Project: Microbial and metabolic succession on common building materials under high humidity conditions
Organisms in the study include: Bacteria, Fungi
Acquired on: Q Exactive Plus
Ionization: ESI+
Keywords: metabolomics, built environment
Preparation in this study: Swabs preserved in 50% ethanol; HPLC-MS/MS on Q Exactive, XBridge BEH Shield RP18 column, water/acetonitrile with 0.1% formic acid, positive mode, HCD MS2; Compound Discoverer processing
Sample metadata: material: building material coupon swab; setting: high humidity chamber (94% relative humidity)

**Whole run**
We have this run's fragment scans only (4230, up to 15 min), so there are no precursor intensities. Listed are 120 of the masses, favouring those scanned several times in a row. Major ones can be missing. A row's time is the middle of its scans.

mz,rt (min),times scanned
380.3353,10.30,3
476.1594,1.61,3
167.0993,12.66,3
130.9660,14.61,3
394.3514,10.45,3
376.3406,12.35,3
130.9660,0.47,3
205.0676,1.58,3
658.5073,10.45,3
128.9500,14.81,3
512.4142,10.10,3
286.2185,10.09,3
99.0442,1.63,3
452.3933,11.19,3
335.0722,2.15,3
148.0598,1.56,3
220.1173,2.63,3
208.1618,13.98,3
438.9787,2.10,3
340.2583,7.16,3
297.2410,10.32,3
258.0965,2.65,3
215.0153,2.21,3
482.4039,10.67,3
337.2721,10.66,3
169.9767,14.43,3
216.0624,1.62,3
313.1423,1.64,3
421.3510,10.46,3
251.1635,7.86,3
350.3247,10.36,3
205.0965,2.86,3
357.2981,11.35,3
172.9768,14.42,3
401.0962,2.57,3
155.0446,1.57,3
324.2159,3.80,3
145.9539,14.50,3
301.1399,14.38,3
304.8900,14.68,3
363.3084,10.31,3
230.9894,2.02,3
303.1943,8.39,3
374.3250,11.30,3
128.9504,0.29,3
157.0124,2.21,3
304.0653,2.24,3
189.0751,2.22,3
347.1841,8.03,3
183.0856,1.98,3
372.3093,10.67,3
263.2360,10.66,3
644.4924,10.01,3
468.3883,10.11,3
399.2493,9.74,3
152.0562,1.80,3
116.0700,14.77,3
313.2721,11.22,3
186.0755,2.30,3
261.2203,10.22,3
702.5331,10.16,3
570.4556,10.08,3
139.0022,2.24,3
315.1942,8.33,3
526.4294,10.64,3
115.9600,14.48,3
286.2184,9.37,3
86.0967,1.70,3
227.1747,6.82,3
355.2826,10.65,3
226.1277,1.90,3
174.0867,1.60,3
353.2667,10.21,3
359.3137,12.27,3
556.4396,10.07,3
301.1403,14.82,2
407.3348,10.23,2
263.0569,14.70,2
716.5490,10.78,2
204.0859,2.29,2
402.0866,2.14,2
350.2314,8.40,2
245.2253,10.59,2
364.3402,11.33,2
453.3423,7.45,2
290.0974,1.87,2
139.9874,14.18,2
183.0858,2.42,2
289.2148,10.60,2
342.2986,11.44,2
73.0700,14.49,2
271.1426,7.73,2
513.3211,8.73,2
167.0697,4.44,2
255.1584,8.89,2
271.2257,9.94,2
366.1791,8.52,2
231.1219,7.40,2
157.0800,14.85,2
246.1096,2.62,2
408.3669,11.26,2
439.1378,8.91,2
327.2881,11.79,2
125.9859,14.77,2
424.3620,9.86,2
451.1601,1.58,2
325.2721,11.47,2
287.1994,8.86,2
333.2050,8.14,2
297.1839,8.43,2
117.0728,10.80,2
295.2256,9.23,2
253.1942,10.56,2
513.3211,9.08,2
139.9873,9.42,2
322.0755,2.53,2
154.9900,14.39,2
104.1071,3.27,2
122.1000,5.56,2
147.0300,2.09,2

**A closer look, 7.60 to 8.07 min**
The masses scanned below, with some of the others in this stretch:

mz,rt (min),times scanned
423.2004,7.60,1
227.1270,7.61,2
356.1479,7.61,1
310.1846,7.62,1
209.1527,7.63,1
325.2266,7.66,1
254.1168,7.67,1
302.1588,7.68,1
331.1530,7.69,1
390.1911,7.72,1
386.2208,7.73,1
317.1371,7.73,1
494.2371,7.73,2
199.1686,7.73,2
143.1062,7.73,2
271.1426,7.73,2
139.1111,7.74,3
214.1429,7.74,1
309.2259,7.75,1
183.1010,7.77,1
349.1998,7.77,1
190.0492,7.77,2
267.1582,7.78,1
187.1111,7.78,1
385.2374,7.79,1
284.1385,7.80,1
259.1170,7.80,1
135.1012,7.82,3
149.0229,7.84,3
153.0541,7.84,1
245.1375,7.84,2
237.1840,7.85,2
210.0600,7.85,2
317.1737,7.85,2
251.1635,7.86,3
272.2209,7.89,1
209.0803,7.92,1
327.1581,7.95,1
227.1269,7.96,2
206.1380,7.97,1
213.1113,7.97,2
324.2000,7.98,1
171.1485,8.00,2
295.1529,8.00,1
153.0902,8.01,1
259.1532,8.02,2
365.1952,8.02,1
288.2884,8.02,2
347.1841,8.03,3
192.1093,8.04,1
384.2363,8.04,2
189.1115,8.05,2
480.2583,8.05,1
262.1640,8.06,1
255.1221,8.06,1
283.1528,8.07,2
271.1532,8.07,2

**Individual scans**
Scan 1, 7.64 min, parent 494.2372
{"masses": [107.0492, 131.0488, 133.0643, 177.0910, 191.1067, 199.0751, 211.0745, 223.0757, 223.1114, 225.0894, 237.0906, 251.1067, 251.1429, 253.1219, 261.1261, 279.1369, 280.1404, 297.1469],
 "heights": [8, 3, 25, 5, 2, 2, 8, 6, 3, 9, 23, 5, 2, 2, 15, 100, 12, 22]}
Likely formula C25H32O9 ([M+NH4]+, ion C25H36NO9+). Much of the strong signal is not assigned to this ion.

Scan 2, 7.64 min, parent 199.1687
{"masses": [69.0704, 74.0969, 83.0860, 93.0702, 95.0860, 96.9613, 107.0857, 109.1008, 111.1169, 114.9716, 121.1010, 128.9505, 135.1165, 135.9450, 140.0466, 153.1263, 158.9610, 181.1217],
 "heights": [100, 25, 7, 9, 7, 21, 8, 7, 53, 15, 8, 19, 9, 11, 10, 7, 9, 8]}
Likely formula C12H22O2 ([M+H]+, ion C12H23O2+). Confidence 0.87.
Assigned peaks: 153.1263 C10H17O+ (C2H6O lost); 135.1165 C10H15+; 121.1010 C9H13+; 111.1169 C8H15+ (C4H8O2 lost); 109.1008 C8H13+ (C4H10O2 lost); 107.0857 C8H11+; 95.0860 C7H11+; 93.0702 C7H9+; 83.0860 C6H11+; 69.0704 C5H9+

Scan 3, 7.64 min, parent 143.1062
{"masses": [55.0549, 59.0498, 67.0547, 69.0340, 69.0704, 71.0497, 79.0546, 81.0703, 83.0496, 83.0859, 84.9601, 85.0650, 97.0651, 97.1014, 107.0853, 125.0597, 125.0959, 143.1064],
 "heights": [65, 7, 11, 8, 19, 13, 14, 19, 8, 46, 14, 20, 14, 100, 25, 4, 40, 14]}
Likely formula C8H14O2 ([M+H]+, ion C8H15O2+). Confidence 0.81.
Assigned peaks: 143.1064 C8H15O2+ precursor; 125.0959 C8H13O+ (H2O lost); 107.0853 C8H11+ (2 H2O lost); 97.1014 C7H13+ (CH2O2 lost); 97.0651 C6H9O+ (C2H6O lost); 85.0650 C5H9O+ (C3H6O lost); 83.0859 C6H11+ (C2H4O2 lost); 83.0496 C5H7O+ (C3H8O lost); 81.0703 C6H9+ (C2H6O2 lost); 79.0546 C6H7+; 71.0497 C4H7O+ (C4H8O lost); 69.0704 C5H9+ (C3H6O2 lost); 69.0340 C4H5O+ (C4H10O lost); 67.0547 C5H7+ (C3H8O2 lost); 59.0498 C3H7O+ (C5H8O lost); 55.0549 C4H7+ (C4H8O2 lost)

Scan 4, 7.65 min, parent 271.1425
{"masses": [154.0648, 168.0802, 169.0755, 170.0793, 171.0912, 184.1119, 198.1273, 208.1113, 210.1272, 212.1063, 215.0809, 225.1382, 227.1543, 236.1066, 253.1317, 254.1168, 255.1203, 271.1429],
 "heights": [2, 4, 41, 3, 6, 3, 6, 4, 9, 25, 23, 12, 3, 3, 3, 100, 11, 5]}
Likely formula C16H18N2O2 ([M+H]+, ion C16H19N2O2+). Confidence 0.88.
Possible structures for C16H18N2O2 [M+H]+ (probability): clavicipitic acid, CC(C)=CC1NC(C(=O)O)Cc2c[nH]c3cccc1c23 24%; CC1=CCc2cccc3[nH]cc(c23)CC(C(=O)O)NC1 5%; CC(C)=CCc1cccc2c(CC(=N)C(=O)O)c[nH]c12 (in silico) 5%; C=C(C)C=Cc1cccc2[nH]cc(CC(N)C(=O)O)c12 4%; other 62%
Assigned peaks: 271.1429 C16H19N2O2+ precursor; 254.1168 C16H16NO2+ (NH3 lost); 225.1382 C15H17N2+ (CH2O2 lost); 215.0809 C12H11N2O2+ (C4H8 lost); 212.1063 C14H14NO+ (C2H5NO lost); 210.1272 C15H16N+ (CH3NO2 lost); 198.1273 C14H16N+ (C2H3NO2 lost); 171.0912 C11H11N2+; 169.0755 C11H9N2+; 168.0802 C12H10N+

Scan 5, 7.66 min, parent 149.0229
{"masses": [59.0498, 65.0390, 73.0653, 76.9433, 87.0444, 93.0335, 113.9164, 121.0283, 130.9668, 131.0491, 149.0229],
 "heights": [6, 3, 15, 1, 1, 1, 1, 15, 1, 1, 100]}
The ion is C8H5O3+.

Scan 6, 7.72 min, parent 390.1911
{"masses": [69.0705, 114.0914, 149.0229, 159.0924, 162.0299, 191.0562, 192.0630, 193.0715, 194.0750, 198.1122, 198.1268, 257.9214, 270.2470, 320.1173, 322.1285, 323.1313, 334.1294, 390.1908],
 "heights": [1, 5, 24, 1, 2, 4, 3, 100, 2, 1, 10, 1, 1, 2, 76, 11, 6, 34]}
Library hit: Roquefortine C; C22H23N5O2; [M+H]+; C=CC(C)(C)C12CC3C(O)=NC(=Cc4cnc[nH]4)C(=O)N3C1Nc1ccccc12.
Assigned peaks: 390.1908 C22H24N5O2+ precursor; 334.1294 C18H16N5O2+ (C4H8 lost); 322.1285 C17H16N5O2+ (*C12CC3C(O)=NC(=Cc4cnc[nH]4)C(=O)N3C1Nc1ccccc12); 198.1268 C14H16N+; 193.0715 C8H9N4O2+; 191.0562 C8H7N4O2+; 162.0299 C7H4N3O2+; 69.0705 C5H9+ (*C(C)(C)C=C)

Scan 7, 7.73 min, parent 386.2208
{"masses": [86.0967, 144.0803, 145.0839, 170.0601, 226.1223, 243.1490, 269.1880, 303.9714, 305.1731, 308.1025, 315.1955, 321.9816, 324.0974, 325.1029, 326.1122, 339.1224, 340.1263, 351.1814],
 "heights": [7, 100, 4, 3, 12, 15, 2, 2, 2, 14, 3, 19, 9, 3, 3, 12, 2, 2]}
Likely formula C25H27N3O ([M+H]+, ion C25H28N3O+). Confidence 0.81.
Assigned peaks: 243.1490 C15H19N2O+; 226.1223 C15H16NO+; 144.0803 C10H10N+; 86.0967 C5H12N+

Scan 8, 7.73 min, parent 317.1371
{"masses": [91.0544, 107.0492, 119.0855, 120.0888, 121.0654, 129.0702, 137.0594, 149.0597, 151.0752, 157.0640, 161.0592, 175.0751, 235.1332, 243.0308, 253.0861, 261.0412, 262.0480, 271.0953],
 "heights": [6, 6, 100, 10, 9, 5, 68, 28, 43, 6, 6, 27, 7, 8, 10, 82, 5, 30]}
Likely formula C18H20O5 ([M+H]+, ion C18H21O5+). Confidence 0.92.
Assigned peaks: 271.0953 C16H15O4+ (C2H6O lost); 253.0861 C16H13O3+; 235.1332 C14H19O3+ (C4H2O2 lost); 175.0751 C11H11O2+; 161.0592 C10H9O2+; 157.0640 C11H9O+; 151.0752 C9H11O2+; 149.0597 C9H9O2+; 137.0594 C8H9O2+; 129.0702 C10H9+; 121.0654 C8H9O+; 119.0855 C9H11+; 107.0492 C7H7O+; 91.0544 C7H7+

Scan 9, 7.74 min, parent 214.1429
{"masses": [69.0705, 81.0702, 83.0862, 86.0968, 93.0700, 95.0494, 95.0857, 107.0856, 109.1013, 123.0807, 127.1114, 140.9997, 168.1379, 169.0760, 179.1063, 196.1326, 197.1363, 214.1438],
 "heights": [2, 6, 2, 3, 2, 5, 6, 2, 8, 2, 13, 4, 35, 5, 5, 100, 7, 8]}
The ion is C11H20NO3+. Confidence 1.00.
Assigned peaks: 214.1438 C11H20NO3+ precursor; 196.1326 C11H18NO2+ (H2O lost); 179.1063 C11H15O2+ (H2O + NH3 lost); 168.1379 C10H18NO+ (CH2O2 lost); 127.1114 C8H15O+ (C3H5NO2 lost); 109.1013 C8H13+; 95.0857 C7H11+; 95.0494 C6H7O+; 81.0702 C6H9+

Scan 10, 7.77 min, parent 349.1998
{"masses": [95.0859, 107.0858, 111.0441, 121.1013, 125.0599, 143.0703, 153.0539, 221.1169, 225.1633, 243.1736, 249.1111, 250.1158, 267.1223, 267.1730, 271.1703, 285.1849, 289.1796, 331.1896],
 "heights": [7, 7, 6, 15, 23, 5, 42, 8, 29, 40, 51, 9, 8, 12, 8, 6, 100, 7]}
The ion is C20H29O5+. Confidence 1.00.
Assigned peaks: 331.1896 C20H27O4+ (H2O lost); 289.1796 C18H25O3+ (C2H4O2 lost); 285.1849 C19H25O2+ (CH2O2 + H2O lost); 267.1730 C19H23O+; 267.1223 C14H19O5+ (C6H10 lost); 249.1111 C14H17O4+; 243.1736 C17H23O+; 225.1633 C17H21+; 221.1169 C13H17O3+; 153.0539 C8H9O3+; 143.0703 C7H11O3+; 125.0599 C7H9O2+; 121.1013 C9H13+; 111.0441 C6H7O2+; 107.0858 C8H11+; 95.0859 C7H11+

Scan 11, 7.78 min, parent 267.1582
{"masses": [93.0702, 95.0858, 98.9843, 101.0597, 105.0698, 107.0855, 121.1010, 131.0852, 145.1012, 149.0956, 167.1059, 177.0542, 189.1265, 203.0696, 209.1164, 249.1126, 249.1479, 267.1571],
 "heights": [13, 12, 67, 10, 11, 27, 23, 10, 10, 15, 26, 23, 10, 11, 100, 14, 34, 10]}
The ion is C15H23O4+. Confidence 1.00.
Assigned peaks: 267.1571 C15H23O4+ precursor; 249.1479 C15H21O3+ (H2O lost); 209.1164 C12H17O3+ (C3H6O lost); 189.1265 C13H17O+ (C2H6O3 lost); 167.1059 C10H15O2+; 149.0956 C10H13O+; 145.1012 C11H13+; 131.0852 C10H11+; 121.1010 C9H13+; 107.0855 C8H11+; 105.0698 C8H9+; 101.0597 C5H9O2+; 95.0858 C7H11+; 93.0702 C7H9+

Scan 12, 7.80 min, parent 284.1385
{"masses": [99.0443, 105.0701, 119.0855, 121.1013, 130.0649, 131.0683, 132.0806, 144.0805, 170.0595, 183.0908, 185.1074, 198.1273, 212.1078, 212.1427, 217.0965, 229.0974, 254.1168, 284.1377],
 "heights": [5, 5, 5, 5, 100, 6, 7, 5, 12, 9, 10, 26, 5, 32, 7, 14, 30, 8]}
Likely cyclo(L-Trp-L-Pro), O=C1NC(Cc2c[nH]c3ccccc23)C(=O)N2CCCC12 or a close isomer (C16H17N3O2, [M+H]+). Confidence 0.81.
Assigned peaks: 284.1377 C16H18N3O2+ precursor; 229.0974 C13H13N2O2+ (C3H5N lost); 217.0965 C12H13N2O2+ (C4H5N lost); 212.1427 C15H18N+ (CN2O2 lost); 198.1273 C14H16N+ (C2H2N2O2 lost); 185.1074 C12H13N2+ (C4H5NO2 lost); 183.0908 C12H11N2+; 170.0595 C11H8NO+; 144.0805 C10H10N+; 132.0806 C9H10N+; 130.0649 C9H8N+; 121.1013 C9H13+; 119.0855 C9H11+; 105.0701 C8H9+; 99.0443 C5H7O2+

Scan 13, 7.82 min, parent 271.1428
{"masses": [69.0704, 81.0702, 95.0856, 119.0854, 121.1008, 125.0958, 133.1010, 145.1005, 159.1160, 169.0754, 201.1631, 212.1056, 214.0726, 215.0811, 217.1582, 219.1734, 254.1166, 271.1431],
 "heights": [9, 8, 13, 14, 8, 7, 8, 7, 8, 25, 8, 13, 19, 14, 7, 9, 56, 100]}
Tentative composition C16H19N2O2+. Confidence 0.63.
Assigned peaks: 271.1431 C16H19N2O2+ precursor; 254.1166 C16H16NO2+ (NH3 lost); 215.0811 C12H11N2O2+ (C4H8 lost); 214.0726 C12H10N2O2+•; 169.0754 C11H9N2+; 159.1160 C12H15+; 145.1005 C11H13+; 133.1010 C10H13+; 125.0958 C8H13O+; 121.1008 C9H13+; 119.0854 C9H11+; 95.0856 C7H11+; 81.0702 C6H9+; 69.0704 C5H9+

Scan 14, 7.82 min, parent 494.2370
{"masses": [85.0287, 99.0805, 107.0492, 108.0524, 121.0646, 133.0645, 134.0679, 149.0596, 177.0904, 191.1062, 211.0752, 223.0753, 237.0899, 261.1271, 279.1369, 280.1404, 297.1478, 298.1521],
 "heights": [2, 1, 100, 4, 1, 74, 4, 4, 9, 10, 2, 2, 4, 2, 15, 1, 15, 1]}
1,7-bis(4-hydroxyphenyl)-5-[(2R,3R,4S,5S,6R)-3,4,5-trihydroxy-6-(hydroxymethyl)oxan-2-yl]oxyheptan-3-one, C25H32O9, [M+NH4]+, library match (level 2). SMILES O=C(CCc1ccc(O)cc1)CC(CCc1ccc(O)cc1)OC1OC(CO)C(O)C(O)C1O Isomers are not excluded.
Assigned peaks: 297.1478 C19H21O3+; 191.1062 C12H15O2+; 177.0904 C11H13O2+; 149.0596 C9H9O2+; 133.0645 C9H9O+; 121.0646 C8H9O+; 107.0492 C7H7O+; 85.0287 C4H5O2+

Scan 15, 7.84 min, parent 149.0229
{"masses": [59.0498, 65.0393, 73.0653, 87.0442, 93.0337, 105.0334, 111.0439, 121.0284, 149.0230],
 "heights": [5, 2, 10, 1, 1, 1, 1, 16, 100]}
The ion is C8H5O3+. Confidence 1.00.
Assigned peaks: 149.0230 C8H5O3+ precursor; 121.0284 C7H5O2+ (CO lost); 105.0334 C7H5O+ (CO2 lost); 93.0337 C6H5O+ (C2O2 lost); 65.0393 C5H5+ (C3O3 lost)

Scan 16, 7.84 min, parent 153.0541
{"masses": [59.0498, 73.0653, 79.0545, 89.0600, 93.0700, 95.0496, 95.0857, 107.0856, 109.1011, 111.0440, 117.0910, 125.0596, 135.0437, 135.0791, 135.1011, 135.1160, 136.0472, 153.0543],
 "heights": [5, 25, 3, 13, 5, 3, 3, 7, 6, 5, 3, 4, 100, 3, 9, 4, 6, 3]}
The ion is C8H9O3+. Confidence 1.00.
Assigned peaks: 153.0543 C8H9O3+ precursor; 135.0437 C8H7O2+ (H2O lost); 125.0596 C7H9O2+ (CO lost); 111.0440 C6H7O2+ (C2H2O lost)

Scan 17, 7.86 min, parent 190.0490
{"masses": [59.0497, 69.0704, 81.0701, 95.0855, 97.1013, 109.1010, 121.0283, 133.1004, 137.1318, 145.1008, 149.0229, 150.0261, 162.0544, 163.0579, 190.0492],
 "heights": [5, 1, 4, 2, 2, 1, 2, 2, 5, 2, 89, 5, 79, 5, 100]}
The ion is C10H8NO3+. Confidence 0.99.
Assigned peaks: 190.0492 C10H8NO3+ precursor; 162.0544 C9H8NO2+ (CO lost); 149.0229 C8H5O3+ (C2H3N lost)

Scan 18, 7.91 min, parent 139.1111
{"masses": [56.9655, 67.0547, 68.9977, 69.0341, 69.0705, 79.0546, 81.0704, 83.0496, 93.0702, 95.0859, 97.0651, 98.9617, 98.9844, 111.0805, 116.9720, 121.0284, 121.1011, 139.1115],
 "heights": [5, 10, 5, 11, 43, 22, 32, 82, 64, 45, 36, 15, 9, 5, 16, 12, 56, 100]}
The ion is C9H15O+. Confidence 1.00.
Assigned peaks: 139.1115 C9H15O+ precursor; 121.1011 C9H13+ (H2O lost); 111.0805 C7H11O+ (C2H4 lost); 97.0651 C6H9O+ (C3H6 lost); 95.0859 C7H11+ (C2H4O lost); 93.0702 C7H9+ (C2H6O lost); 83.0496 C5H7O+ (C4H8 lost); 81.0704 C6H9+ (C3H6O lost); 79.0546 C6H7+ (C3H8O lost); 69.0705 C5H9+ (C4H6O lost); 69.0341 C4H5O+ (C5H10 lost); 67.0547 C5H7+ (C4H8O lost)

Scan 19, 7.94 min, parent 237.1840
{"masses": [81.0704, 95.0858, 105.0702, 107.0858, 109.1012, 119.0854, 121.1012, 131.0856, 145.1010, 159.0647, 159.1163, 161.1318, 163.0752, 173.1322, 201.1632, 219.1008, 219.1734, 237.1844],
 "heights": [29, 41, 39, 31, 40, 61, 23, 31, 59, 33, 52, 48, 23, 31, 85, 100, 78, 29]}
Likely formula C15H24O2 ([M+H]+, ion C15H25O2+). Confidence 0.98.
Possible structures for C15H24O2 [M+H]+ (probability): Capsidiol, C=C(C)C1CC=C2C(O)CC(O)C(C)C2(C)C1 19%; C=C1CCC(C(C)(C)O)=CC2C1CCC2(C)O 5%; other 76%
Assigned peaks: 237.1844 C15H25O2+ precursor; 219.1734 C15H23O+ (H2O lost); 201.1632 C15H21+ (2 H2O lost); 173.1322 C13H17+; 161.1318 C12H17+ (C3H8O2 lost); 159.1163 C12H15+; 121.1012 C9H13+; 119.0854 C9H11+; 109.1012 C8H13+; 107.0858 C8H11+; 105.0702 C8H9+; 95.0858 C7H11+; 81.0704 C6H9+

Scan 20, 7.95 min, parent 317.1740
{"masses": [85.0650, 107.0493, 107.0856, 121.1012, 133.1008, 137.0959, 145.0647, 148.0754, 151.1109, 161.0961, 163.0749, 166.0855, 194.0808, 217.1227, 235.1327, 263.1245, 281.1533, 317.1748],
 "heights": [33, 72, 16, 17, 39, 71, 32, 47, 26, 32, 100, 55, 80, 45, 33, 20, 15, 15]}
Likely formula C19H24O4 ([M+H]+, ion C19H25O4+). Confidence 0.82.
Possible structures (probability): C=C(C)C(=O)CCC(C)=CC1OC(=O)CC12CC(C)C=CC2=O as [M+H]+ 7%; Rubrosterone, CC12CC(O)C(O)CC1C(=O)C=C1C2CCC2(C)C(=O)CCC12O as [M+H-H2O]+ 3%; other 90%
Assigned peaks: 317.1748 C19H25O4+ precursor; 281.1533 C19H21O2+ (2 H2O lost); 235.1327 C14H19O3+ (C5H6O lost); 217.1227 C14H17O2+; 163.0749 C10H11O2+; 161.0961 C11H13O+; 151.1109 C10H15O+; 145.0647 C10H9O+; 137.0959 C9H13O+; 133.1008 C10H13+; 121.1012 C9H13+; 107.0856 C8H11+; 107.0493 C7H7O+; 85.0650 C5H9O+

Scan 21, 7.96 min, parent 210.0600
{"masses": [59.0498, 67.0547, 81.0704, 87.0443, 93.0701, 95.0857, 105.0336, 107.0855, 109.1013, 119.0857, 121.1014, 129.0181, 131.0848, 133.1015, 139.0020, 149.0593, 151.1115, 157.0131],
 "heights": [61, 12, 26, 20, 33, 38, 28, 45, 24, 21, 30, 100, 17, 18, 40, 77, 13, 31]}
The ion is C6H12NO7+. A better scan would help confirm this.

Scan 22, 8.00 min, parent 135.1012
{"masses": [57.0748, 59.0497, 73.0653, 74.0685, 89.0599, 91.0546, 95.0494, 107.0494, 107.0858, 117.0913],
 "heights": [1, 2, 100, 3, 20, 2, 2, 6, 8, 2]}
Likely 2-(2-Ethoxyethoxy)ethanol, CCOCCOCCO (C6H14O3, [M+H]+). Confidence 0.80.
Possible structures for C6H14O3 [M+H]+ (probability): 2-(2-Ethoxyethoxy)ethanol, CCOCCOCCO 80%; other 20%
Assigned peaks: 89.0599 C4H9O2+ (C2H6O lost); 73.0653 C4H9O+ (*CCOCC)

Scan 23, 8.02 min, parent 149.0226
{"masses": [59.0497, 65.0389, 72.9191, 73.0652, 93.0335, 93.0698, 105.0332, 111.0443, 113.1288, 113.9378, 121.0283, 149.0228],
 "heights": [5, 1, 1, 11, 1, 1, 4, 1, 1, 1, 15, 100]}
The ion is C8H5O3+. Possibly formed in the source. Confidence 1.00.
Assigned peaks: 149.0228 C8H5O3+ precursor; 121.0283 C7H5O2+ (CO lost); 105.0332 C7H5O+ (CO2 lost); 93.0335 C6H5O+ (C2O2 lost); 65.0389 C5H5+ (C3O3 lost)

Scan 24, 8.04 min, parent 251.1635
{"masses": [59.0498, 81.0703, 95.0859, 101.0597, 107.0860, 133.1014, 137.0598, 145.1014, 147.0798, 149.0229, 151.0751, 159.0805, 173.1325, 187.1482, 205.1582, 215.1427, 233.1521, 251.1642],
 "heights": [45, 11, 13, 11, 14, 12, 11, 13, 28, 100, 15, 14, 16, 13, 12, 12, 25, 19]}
Likely formula C15H22O3 ([M+H]+, ion C15H23O3+). Confidence 0.89.
Assigned peaks: 251.1642 C15H23O3+ precursor; 215.1427 C15H19O+ (2 H2O lost); 205.1582 C14H21O+ (CH2O2 lost); 187.1482 C14H19+ (CH2O2 + H2O lost); 173.1325 C13H17+ (C2H6O3 lost); 151.0751 C9H11O2+; 147.0798 C10H11O+; 145.1014 C11H13+; 137.0598 C8H9O2+; 133.1014 C10H13+; 107.0860 C8H11+; 101.0597 C5H9O2+; 95.0859 C7H11+; 81.0703 C6H9+; 59.0498 C3H7O+

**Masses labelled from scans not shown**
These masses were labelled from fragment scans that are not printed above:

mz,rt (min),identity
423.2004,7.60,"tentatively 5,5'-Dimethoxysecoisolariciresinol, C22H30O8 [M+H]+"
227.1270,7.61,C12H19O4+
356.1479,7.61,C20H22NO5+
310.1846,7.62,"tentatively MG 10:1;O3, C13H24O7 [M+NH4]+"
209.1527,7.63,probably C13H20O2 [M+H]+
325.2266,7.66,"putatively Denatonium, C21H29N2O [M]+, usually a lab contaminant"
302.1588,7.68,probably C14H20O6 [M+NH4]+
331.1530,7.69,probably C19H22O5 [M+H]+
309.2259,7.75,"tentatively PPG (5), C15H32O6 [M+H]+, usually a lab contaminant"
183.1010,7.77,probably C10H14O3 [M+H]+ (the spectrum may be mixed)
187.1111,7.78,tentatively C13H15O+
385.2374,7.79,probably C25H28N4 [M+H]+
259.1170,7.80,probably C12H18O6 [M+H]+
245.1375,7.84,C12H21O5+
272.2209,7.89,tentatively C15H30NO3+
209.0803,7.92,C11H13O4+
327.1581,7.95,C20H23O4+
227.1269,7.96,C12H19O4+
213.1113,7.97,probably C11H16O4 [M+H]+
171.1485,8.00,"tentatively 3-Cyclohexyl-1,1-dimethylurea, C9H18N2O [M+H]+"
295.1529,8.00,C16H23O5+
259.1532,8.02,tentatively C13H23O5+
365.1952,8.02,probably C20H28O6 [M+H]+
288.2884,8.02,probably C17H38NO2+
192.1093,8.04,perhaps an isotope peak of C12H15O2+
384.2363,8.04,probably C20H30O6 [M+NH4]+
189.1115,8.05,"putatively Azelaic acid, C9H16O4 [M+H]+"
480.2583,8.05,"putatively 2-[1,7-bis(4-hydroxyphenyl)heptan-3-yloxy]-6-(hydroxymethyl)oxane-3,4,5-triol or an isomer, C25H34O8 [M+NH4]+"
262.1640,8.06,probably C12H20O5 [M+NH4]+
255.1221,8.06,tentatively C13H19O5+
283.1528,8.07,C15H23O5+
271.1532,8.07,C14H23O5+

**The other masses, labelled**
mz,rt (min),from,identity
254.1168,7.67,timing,probably [M+H-NH3]+ of the molecule that gives 271.1426 (C16H18N2O2)
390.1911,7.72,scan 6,"putatively Roquefortine C, C22H23N5O2 [M+H]+"
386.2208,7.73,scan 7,probably C25H27N3O [M+H]+
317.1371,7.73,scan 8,probably C18H20O5 [M+H]+
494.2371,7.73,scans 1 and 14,"putatively 1,7-bis(4-hydroxyphenyl)-5-[(2R,3R,4S,5S,6R)-3,4,5-trihydroxy-6-(hydroxymethyl)oxan-2-yl]oxyheptan-3-one or an isomer, C25H32O9 [M+NH4]+"
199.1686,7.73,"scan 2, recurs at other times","probably C12H22O2 [M+H]+ (perhaps background, or a peak's tail)"
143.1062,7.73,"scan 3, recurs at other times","probably C8H14O2 [M+H]+ (perhaps background, or a peak's tail)"
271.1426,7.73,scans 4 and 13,probably C16H18N2O2 [M+H]+
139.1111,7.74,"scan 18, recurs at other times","C9H15O+ (perhaps background, or a peak's tail)"
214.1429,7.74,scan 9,C11H20NO3+
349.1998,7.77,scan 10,C20H29O5+
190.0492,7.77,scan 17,C10H8NO3+
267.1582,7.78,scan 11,C15H23O4+
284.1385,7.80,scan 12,"likely cyclo(L-Trp-L-Pro) or an isomer, C16H17N3O2 [M+H]+"
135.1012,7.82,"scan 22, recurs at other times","likely 2-(2-Ethoxyethoxy)ethanol, C6H14O3 [M+H]+, usually a lab contaminant (perhaps background, or a peak's tail)"
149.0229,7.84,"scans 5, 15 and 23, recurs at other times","probably C8H5O3+ (perhaps background, or a peak's tail)"
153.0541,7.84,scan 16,C8H9O3+
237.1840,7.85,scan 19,probably C15H24O2 [M+H]+
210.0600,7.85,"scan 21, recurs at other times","probably C6H12NO7+ (perhaps background, or a peak's tail)"
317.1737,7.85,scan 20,probably C19H24O4 [M+H]+
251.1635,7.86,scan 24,probably C15H22O3 [M+H]+
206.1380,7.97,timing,probably [M+NH4]+ of the molecule that gives 189.1115 (putatively Azelaic acid)
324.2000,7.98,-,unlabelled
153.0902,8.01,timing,probably [M+H-2H2O]+ of the molecule that gives 189.1115 (putatively Azelaic acid)
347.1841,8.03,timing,probably [M+H-H2O]+ of the molecule that gives 365.1952 (C20H28O6)

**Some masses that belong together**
- At 7.73 min, 2 masses probably come from one molecule, C16H18N2O2: 271.1426 [M+H]+ and 254.1168 [M+H-NH3]+.
- At 8.02 min, 2 masses probably come from one molecule, C20H28O6: 365.1952 [M+H]+ and 347.1841 [M+H-H2O]+.
- At 8.05 min, 3 masses probably come from one molecule, putatively Azelaic acid (C9H16O4): 189.1115 [M+H]+, 206.1380 [M+NH4]+ and 153.0902 [M+H-2H2O]+.